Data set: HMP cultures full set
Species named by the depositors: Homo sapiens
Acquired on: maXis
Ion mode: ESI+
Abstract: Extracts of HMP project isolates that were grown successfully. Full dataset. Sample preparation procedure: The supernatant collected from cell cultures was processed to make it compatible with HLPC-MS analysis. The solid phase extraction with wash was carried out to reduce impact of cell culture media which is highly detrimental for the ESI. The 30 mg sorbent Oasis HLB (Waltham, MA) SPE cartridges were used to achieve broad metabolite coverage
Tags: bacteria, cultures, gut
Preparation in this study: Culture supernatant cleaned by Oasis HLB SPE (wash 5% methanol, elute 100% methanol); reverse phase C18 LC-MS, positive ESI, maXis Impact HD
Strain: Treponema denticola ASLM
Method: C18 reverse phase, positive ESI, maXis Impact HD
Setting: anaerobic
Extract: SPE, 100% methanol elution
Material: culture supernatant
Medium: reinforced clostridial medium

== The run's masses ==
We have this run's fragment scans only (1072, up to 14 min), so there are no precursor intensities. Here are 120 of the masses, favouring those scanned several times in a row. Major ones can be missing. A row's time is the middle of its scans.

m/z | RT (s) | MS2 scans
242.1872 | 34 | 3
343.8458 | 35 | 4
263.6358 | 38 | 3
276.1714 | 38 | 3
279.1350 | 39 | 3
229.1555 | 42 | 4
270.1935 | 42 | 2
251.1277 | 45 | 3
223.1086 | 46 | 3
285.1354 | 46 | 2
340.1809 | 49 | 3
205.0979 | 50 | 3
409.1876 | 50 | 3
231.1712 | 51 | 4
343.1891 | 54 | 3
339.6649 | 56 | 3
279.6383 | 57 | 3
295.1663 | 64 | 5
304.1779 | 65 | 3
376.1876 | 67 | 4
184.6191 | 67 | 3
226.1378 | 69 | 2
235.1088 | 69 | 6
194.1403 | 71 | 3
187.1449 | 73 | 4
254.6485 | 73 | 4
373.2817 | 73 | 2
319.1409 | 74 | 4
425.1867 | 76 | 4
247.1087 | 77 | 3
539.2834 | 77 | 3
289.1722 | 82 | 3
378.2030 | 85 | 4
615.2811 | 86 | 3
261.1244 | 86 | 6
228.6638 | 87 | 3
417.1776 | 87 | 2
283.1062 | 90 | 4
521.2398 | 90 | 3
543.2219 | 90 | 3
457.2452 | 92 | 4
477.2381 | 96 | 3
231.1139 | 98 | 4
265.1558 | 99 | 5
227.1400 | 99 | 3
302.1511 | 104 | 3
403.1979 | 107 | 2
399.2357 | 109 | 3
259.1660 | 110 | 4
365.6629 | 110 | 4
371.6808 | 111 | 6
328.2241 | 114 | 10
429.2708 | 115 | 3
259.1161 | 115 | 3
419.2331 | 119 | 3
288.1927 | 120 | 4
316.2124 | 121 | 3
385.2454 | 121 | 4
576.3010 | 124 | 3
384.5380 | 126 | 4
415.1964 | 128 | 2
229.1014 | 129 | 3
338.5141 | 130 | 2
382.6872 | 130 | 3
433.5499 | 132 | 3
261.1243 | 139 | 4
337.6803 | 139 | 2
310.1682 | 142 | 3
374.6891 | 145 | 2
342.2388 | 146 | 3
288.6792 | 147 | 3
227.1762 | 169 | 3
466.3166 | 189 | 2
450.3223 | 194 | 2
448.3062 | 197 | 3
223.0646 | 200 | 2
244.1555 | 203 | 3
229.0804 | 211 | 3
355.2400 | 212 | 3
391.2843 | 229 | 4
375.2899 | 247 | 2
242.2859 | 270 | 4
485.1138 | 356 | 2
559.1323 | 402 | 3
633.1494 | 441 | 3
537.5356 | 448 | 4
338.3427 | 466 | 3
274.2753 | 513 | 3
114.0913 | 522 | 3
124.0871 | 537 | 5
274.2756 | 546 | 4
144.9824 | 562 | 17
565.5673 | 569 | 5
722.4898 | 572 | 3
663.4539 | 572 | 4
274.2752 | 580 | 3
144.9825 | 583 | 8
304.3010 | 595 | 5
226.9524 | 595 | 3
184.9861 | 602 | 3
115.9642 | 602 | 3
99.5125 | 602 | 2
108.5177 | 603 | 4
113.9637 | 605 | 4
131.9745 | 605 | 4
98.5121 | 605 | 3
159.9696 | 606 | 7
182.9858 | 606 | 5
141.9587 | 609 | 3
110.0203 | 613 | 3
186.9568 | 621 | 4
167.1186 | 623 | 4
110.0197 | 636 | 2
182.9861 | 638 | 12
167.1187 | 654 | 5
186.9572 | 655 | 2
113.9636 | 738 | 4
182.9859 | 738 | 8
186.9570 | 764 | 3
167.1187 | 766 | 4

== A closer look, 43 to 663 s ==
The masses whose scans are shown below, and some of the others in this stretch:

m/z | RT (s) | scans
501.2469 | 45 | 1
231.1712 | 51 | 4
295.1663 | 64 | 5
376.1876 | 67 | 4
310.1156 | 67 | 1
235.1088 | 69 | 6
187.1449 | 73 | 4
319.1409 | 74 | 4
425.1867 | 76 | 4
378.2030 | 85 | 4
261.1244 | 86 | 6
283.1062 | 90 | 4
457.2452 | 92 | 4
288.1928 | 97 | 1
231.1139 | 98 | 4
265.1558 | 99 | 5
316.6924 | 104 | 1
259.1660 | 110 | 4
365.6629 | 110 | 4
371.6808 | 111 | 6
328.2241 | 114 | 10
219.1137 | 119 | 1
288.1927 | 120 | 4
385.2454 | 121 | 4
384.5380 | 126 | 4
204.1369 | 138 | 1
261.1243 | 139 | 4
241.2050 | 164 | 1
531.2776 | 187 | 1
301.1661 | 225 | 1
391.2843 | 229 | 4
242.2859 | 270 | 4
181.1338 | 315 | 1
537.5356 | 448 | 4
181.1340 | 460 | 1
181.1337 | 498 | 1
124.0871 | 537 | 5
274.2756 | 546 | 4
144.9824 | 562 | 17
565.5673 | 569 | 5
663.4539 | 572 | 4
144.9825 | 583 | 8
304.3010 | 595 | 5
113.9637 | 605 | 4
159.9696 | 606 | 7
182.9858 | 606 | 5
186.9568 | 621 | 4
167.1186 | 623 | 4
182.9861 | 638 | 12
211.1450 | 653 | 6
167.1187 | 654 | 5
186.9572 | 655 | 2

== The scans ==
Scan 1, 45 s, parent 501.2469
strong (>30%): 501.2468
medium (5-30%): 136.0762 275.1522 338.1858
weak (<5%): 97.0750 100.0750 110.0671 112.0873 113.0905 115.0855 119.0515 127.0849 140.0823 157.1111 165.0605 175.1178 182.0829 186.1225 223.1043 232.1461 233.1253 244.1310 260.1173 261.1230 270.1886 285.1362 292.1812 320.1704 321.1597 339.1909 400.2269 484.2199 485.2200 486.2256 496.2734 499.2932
Ion formula probably C24H33N6O6+.
Fragment ions:
  501.2468 C24H33N6O6+ (precursor)
  484.2199 C24H30N5O6+ (loss of NH3)
  338.1858 C20H24N3O2+
  321.1597 C20H21N2O2+
  320.1704 C15H22N5O3+
  292.1812 C19H22N3+
  261.1230 C14H17N2O3+
  260.1173 C17H14N3+
  233.1253 C8H17N4O4+
  223.1043 C6H15N4O5+
  175.1178 C6H15N4O2+
  140.0823 C6H10N3O+
  136.0762 C8H10NO+
  112.0873 C5H10N3+
  100.0750 C5H10NO+
  97.0750 C5H9N2+
Possible structures for C24H32N6O6 [M+H]+ (probability):
  Tyr-Arg-Tyr, NC(N)=NCCCC(NC(=O)C(N)Cc1ccc(O)cc1)C(=O)NC(Cc1ccc(O)cc1)C(=O)O, p=0.16
  Arg-Tyr-Tyr, NC(N)=NCCCC(N)C(=O)NC(Cc1ccc(O)cc1)C(=O)NC(Cc1ccc(O)cc1)C(=O)O, p=0.13
  tyrosyltyrosylarginine, NC(N)=NCCCC(NC(=O)C(Cc1ccc(O)cc1)NC(=O)C(N)Cc1ccc(O)cc1)C(=O)O, p=0.04
  not listed, p=0.67

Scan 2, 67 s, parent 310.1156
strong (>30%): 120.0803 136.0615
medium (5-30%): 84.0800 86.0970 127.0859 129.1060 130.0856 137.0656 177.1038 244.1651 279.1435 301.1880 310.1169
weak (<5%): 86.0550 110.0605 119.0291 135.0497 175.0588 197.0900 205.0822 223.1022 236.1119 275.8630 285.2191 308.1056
C12H16N5O5+; most likely C12H15N5O5 as [M+H]+. No structure assigned. A better scan would help confirm this.
Fragment ions:
  310.1169 C12H16N5O5+ (precursor)
  130.0856 C6H12NO2+
  127.0859 C6H11N2O+
  120.0803 C8H10N+
  86.0970 C5H12N+
  84.0800 C5H10N+
Possible structures for C12H15N5O5 [M+H]+ (probability):
  CC(=O)OC1C(O)C(CO)OC1n1cnc2c(N)ncnc21, p=0.15
  CC(=O)OCC1OC(n2cnc3c(N)ncnc32)C(O)C1O, p=0.12
  CCOC(=O)C1OC(n2cnc3c(N)ncnc32)C(O)C1O, p=0.03
  not listed, p=0.70

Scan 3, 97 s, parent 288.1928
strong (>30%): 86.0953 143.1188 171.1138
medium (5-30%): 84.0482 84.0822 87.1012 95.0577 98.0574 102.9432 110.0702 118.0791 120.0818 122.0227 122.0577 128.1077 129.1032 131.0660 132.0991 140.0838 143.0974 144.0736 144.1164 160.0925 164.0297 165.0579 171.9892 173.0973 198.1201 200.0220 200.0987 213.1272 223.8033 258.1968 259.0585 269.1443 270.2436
C13H26N3O4+; most likely C13H25N3O4 as [M+H]+. No structure assigned.
Fragment ions:
  173.0973 C12H13O+
  171.1138 C8H15N2O2+
  143.1188 C7H15N2O+
  129.1032 C6H13N2O+
  128.1077 C7H14NO+
  122.0227 C6H4NO2+
  120.0818 C8H10N+
  110.0702 C5H8N3+
  86.0953 C5H12N+
Possible structures for C13H25N3O4 [M+H]+ (probability):
  Gly-Leu-Val, CC(C)CC(NC(=O)CN)C(=O)NC(C(=O)O)C(C)C, p=0.21
  Gly-Ile-Val, CCC(C)C(NC(=O)CN)C(=O)NC(C(=O)O)C(C)C, p=0.18
  Gly-Val-Leu, CC(C)CC(NC(=O)C(NC(=O)CN)C(C)C)C(=O)O, p=0.04
  not listed, p=0.57

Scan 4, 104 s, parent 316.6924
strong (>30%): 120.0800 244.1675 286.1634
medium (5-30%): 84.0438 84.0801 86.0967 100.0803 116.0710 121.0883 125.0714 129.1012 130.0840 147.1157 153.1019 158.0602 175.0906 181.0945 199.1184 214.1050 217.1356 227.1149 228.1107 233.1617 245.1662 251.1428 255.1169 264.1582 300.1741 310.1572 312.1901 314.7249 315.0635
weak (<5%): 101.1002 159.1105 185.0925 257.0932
Fragments with one fitting formula: 116.0710 C5H10NO2+, 86.0967 C5H12N+, 84.0801 C5H10N+. Commonly read as 86.0967 (leucine or isoleucine immonium), 84.0801 (lysine or pipecolate immonium), though other structures fit. Formula: undetermined. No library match.

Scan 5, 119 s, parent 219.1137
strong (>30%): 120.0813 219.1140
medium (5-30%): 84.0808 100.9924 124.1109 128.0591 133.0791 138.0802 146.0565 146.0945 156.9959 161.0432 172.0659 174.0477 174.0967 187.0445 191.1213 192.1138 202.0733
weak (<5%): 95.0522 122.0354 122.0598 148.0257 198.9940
Ion formula probably C12H15N2O2+.
Fragment ions:
  219.1140 C12H15N2O2+ (precursor)
  120.0813 C8H10N+ (loss of C4H5NO2)
  84.0808 C5H10N+

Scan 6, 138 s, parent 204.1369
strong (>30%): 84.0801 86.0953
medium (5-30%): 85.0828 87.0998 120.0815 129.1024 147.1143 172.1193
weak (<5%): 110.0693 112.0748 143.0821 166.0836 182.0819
Fragments with one fitting formula: 86.0953 C5H12N+, 84.0801 C5H10N+. Commonly read as 86.0953 (leucine or isoleucine immonium), 84.0801 (lysine or pipecolate immonium), though other structures fit. Ranked ion formulas (unconfirmed): C13H18NO+ 0.41. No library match.

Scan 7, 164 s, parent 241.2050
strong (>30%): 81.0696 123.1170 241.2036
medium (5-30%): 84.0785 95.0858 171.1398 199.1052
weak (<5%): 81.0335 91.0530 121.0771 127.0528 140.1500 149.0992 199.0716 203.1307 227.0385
Formula: undetermined. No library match.

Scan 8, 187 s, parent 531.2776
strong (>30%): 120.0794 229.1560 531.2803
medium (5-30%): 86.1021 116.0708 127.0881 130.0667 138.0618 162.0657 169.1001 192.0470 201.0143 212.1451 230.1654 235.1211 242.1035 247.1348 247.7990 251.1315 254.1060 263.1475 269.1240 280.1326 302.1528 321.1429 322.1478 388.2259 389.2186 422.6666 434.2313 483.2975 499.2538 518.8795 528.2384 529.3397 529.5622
Losses from the precursor: CH4O to 499.2538. Fragments with one fitting formula: 116.0708 C5H10NO2+. Formula: undetermined. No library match.

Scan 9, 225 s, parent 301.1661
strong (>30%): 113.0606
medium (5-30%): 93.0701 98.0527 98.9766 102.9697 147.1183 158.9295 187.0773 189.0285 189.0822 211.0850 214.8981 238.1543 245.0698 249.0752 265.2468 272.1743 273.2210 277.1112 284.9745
Fragments with one fitting formula: 113.0606 C6H9O2+, 93.0701 C7H9+. Formula: undetermined. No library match.

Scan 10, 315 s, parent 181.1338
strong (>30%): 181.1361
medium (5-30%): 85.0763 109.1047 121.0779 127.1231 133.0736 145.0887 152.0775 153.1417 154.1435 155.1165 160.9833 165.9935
Fragments with one fitting formula: 127.1231 C7H15N2+, 85.0763 C4H9N2+. Formula: undetermined. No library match.

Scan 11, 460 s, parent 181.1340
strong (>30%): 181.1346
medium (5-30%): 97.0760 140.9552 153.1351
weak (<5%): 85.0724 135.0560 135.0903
Ion formula probably C10H17N2O+. This spectrum alone may not be enough to confirm it.

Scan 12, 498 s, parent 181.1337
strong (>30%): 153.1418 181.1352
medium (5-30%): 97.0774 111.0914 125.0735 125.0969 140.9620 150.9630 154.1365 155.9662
Fragments with one fitting formula: 125.0969 C8H13O+, 111.0914 C6H11N2+. Formula: undetermined. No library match.

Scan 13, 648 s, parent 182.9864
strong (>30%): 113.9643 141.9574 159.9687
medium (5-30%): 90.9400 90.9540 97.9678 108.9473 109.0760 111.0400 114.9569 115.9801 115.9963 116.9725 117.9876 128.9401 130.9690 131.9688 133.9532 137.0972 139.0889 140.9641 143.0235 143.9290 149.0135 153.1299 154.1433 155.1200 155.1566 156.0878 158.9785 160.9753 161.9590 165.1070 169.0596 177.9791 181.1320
Reads as inorganic or metal-containing ion. A better scan would help confirm this.

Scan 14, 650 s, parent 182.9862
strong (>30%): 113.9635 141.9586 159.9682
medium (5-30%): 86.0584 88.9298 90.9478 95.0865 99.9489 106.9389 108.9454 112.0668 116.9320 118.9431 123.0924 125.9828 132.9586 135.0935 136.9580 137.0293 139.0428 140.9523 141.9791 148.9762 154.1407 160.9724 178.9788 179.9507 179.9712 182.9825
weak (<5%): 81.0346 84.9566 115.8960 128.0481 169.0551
Reads as inorganic or metal-containing ion. A better scan would help confirm this.

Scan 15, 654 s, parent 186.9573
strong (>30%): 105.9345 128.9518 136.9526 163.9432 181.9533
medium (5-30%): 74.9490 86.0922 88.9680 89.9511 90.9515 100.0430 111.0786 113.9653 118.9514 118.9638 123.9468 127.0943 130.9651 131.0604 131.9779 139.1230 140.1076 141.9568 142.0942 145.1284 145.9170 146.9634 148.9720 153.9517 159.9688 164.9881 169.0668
Reads as inorganic or metal-containing ion. A better scan would help confirm this.

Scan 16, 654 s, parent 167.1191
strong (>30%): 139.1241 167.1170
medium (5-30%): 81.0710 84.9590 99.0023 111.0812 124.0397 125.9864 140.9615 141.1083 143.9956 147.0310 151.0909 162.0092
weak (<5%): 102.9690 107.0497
Ion formula probably C9H15N2O+. A better scan would help confirm this.

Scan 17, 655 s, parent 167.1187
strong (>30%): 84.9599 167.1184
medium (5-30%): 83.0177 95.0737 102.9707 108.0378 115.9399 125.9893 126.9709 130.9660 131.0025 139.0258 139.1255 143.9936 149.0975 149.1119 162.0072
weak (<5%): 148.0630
Ion formula probably C9H15N2O+. A better scan would help confirm this.

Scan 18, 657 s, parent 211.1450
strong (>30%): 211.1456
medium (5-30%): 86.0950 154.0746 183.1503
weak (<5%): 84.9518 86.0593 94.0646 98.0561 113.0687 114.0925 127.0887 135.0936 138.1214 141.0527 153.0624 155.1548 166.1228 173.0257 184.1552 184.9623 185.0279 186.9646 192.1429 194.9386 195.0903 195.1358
[M+H]+ of C11H18N2O2; a weak lead is Cyclo(proline-leucine), CC(C)CC1NC(=O)C2CCCN2C1=O or something close to it.

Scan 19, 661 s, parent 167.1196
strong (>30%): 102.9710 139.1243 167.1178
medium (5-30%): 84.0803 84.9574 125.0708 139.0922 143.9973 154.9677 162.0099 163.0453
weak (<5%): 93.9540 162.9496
Losses from the precursor: CO to 139.1243. Formula: undetermined. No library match.

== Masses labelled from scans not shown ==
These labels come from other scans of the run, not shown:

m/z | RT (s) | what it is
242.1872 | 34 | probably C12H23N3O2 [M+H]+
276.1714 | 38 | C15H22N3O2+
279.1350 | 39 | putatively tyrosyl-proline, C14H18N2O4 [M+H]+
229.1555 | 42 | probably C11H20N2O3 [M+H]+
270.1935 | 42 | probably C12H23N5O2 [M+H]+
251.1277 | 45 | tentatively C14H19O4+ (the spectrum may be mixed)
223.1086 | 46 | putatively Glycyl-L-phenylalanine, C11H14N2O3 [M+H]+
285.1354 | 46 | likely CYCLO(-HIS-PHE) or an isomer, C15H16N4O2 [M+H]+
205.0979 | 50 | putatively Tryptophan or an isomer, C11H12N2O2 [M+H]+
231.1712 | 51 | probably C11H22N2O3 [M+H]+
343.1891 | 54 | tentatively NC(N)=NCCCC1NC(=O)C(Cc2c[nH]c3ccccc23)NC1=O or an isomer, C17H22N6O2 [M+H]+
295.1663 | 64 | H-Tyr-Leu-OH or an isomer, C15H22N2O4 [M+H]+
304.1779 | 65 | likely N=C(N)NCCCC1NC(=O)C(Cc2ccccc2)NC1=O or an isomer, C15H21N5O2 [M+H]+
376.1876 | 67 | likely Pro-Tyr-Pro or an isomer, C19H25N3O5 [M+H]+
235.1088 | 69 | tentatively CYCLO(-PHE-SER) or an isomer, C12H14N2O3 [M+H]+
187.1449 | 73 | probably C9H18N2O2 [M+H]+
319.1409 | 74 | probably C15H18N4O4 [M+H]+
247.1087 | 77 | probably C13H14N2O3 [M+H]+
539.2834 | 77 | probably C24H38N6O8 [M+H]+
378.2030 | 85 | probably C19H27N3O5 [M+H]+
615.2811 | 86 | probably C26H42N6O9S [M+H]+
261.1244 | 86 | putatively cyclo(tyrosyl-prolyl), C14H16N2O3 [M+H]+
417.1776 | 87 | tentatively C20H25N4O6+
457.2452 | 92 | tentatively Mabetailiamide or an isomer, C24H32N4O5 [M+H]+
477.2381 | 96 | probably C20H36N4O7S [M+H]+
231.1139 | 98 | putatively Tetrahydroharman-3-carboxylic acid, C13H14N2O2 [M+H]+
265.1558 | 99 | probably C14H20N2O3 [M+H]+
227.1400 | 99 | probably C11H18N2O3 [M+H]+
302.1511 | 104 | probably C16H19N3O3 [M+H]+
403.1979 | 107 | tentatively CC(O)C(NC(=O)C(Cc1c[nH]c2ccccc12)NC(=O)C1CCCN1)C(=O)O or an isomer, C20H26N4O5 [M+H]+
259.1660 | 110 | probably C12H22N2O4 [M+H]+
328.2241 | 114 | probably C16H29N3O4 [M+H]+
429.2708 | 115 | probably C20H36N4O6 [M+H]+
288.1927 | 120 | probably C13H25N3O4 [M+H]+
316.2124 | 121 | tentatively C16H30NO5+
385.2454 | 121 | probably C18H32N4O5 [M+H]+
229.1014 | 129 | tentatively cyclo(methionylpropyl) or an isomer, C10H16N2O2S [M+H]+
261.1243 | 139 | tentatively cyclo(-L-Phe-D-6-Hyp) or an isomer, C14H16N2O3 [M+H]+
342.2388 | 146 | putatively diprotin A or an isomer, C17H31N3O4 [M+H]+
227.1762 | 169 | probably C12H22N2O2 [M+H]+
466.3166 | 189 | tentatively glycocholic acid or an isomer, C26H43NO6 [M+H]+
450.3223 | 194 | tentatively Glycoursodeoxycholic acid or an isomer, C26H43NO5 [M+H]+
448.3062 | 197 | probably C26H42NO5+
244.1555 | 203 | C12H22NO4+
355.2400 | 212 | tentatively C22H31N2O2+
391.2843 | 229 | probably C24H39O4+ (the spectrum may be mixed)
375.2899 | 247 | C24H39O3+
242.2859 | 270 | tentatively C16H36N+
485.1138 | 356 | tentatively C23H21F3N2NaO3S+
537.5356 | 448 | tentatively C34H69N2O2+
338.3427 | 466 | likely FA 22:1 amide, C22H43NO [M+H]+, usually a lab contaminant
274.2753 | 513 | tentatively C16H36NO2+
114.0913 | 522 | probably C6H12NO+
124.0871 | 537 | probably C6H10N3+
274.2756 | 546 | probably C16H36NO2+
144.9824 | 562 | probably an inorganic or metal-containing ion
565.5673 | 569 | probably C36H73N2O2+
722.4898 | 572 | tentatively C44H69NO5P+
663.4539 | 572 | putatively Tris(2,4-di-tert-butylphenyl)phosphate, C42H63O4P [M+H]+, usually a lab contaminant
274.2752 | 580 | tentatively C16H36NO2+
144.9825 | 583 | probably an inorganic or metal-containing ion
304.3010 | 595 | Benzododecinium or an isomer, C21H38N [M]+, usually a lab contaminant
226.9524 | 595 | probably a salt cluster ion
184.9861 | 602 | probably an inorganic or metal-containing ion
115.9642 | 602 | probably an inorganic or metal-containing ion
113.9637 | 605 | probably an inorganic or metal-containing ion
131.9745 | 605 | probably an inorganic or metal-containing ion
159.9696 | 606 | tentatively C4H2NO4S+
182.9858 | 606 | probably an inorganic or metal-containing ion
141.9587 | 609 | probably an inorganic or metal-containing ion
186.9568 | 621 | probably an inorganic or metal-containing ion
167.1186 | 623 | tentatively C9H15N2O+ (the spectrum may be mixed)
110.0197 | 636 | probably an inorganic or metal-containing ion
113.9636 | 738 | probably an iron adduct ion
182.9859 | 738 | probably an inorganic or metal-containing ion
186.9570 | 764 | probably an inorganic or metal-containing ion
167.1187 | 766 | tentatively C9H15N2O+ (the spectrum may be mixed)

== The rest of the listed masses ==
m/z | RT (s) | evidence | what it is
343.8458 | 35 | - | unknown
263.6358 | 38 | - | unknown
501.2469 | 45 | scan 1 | tentatively C24H33N6O6+
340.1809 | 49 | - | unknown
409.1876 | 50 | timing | probably [2M+H]+ of the molecule that gives 205.0979 (putatively Tryptophan or an isomer)
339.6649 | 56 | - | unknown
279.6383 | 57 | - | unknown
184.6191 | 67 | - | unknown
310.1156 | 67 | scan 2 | probably C12H15N5O5 [M+H]+
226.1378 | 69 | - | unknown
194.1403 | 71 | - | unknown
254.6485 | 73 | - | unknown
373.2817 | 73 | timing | probably [2M+H]+ of the molecule that gives 187.1449 (C9H18N2O2)
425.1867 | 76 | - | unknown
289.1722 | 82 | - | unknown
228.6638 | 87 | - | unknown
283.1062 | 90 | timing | probably [M+Na]+ of the molecule that gives 261.1244 (putatively cyclo(tyrosyl-prolyl))
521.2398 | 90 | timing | probably [2M+H]+ of the molecule that gives 261.1244 (putatively cyclo(tyrosyl-prolyl))
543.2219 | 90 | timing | probably [2M+Na]+ of the molecule that gives 261.1244 (putatively cyclo(tyrosyl-prolyl))
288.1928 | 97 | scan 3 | probably C13H25N3O4 [M+H]+
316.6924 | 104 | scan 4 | unknown
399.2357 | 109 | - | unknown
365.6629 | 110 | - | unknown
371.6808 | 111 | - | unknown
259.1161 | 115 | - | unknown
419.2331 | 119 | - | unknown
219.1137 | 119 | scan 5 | tentatively C12H15N2O2+
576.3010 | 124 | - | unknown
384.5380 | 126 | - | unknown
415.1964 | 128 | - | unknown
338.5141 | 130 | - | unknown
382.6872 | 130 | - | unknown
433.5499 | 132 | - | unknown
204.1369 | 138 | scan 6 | unknown
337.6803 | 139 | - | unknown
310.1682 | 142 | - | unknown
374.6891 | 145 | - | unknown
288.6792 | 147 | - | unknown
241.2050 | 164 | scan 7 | unknown
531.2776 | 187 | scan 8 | unknown
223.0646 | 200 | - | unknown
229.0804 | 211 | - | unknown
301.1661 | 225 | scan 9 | unknown
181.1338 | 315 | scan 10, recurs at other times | unknown (perhaps background, or a peak's tail)
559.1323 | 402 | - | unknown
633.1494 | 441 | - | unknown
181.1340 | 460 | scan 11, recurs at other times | tentatively C10H17N2O+ (perhaps background, or a peak's tail)
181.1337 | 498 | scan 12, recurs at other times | unknown (perhaps background, or a peak's tail)
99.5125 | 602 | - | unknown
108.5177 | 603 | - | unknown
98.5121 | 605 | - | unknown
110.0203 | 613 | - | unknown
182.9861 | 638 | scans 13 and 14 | probably an inorganic or metal-containing ion
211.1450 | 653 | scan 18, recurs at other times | tentatively Cyclo(proline-leucine) or an isomer, C11H18N2O2 [M+H]+ (perhaps background, or a peak's tail)
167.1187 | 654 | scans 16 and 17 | tentatively C9H15N2O+
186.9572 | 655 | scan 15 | probably an inorganic or metal-containing ion

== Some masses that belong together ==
- At 50 s, 2 masses probably come from one molecule, putatively Tryptophan or an isomer (C11H12N2O2): 205.0979 [M+H]+ and 409.1876 [2M+H]+.
- At 73 s, 2 masses probably come from one molecule, C9H18N2O2: 187.1449 [M+H]+ and 373.2817 [2M+H]+.
- At 86 s, 4 masses probably come from one molecule, putatively cyclo(tyrosyl-prolyl) (C14H16N2O3): 261.1244 [M+H]+, 283.1062 [M+Na]+, 521.2398 [2M+H]+ and 543.2219 [2M+Na]+.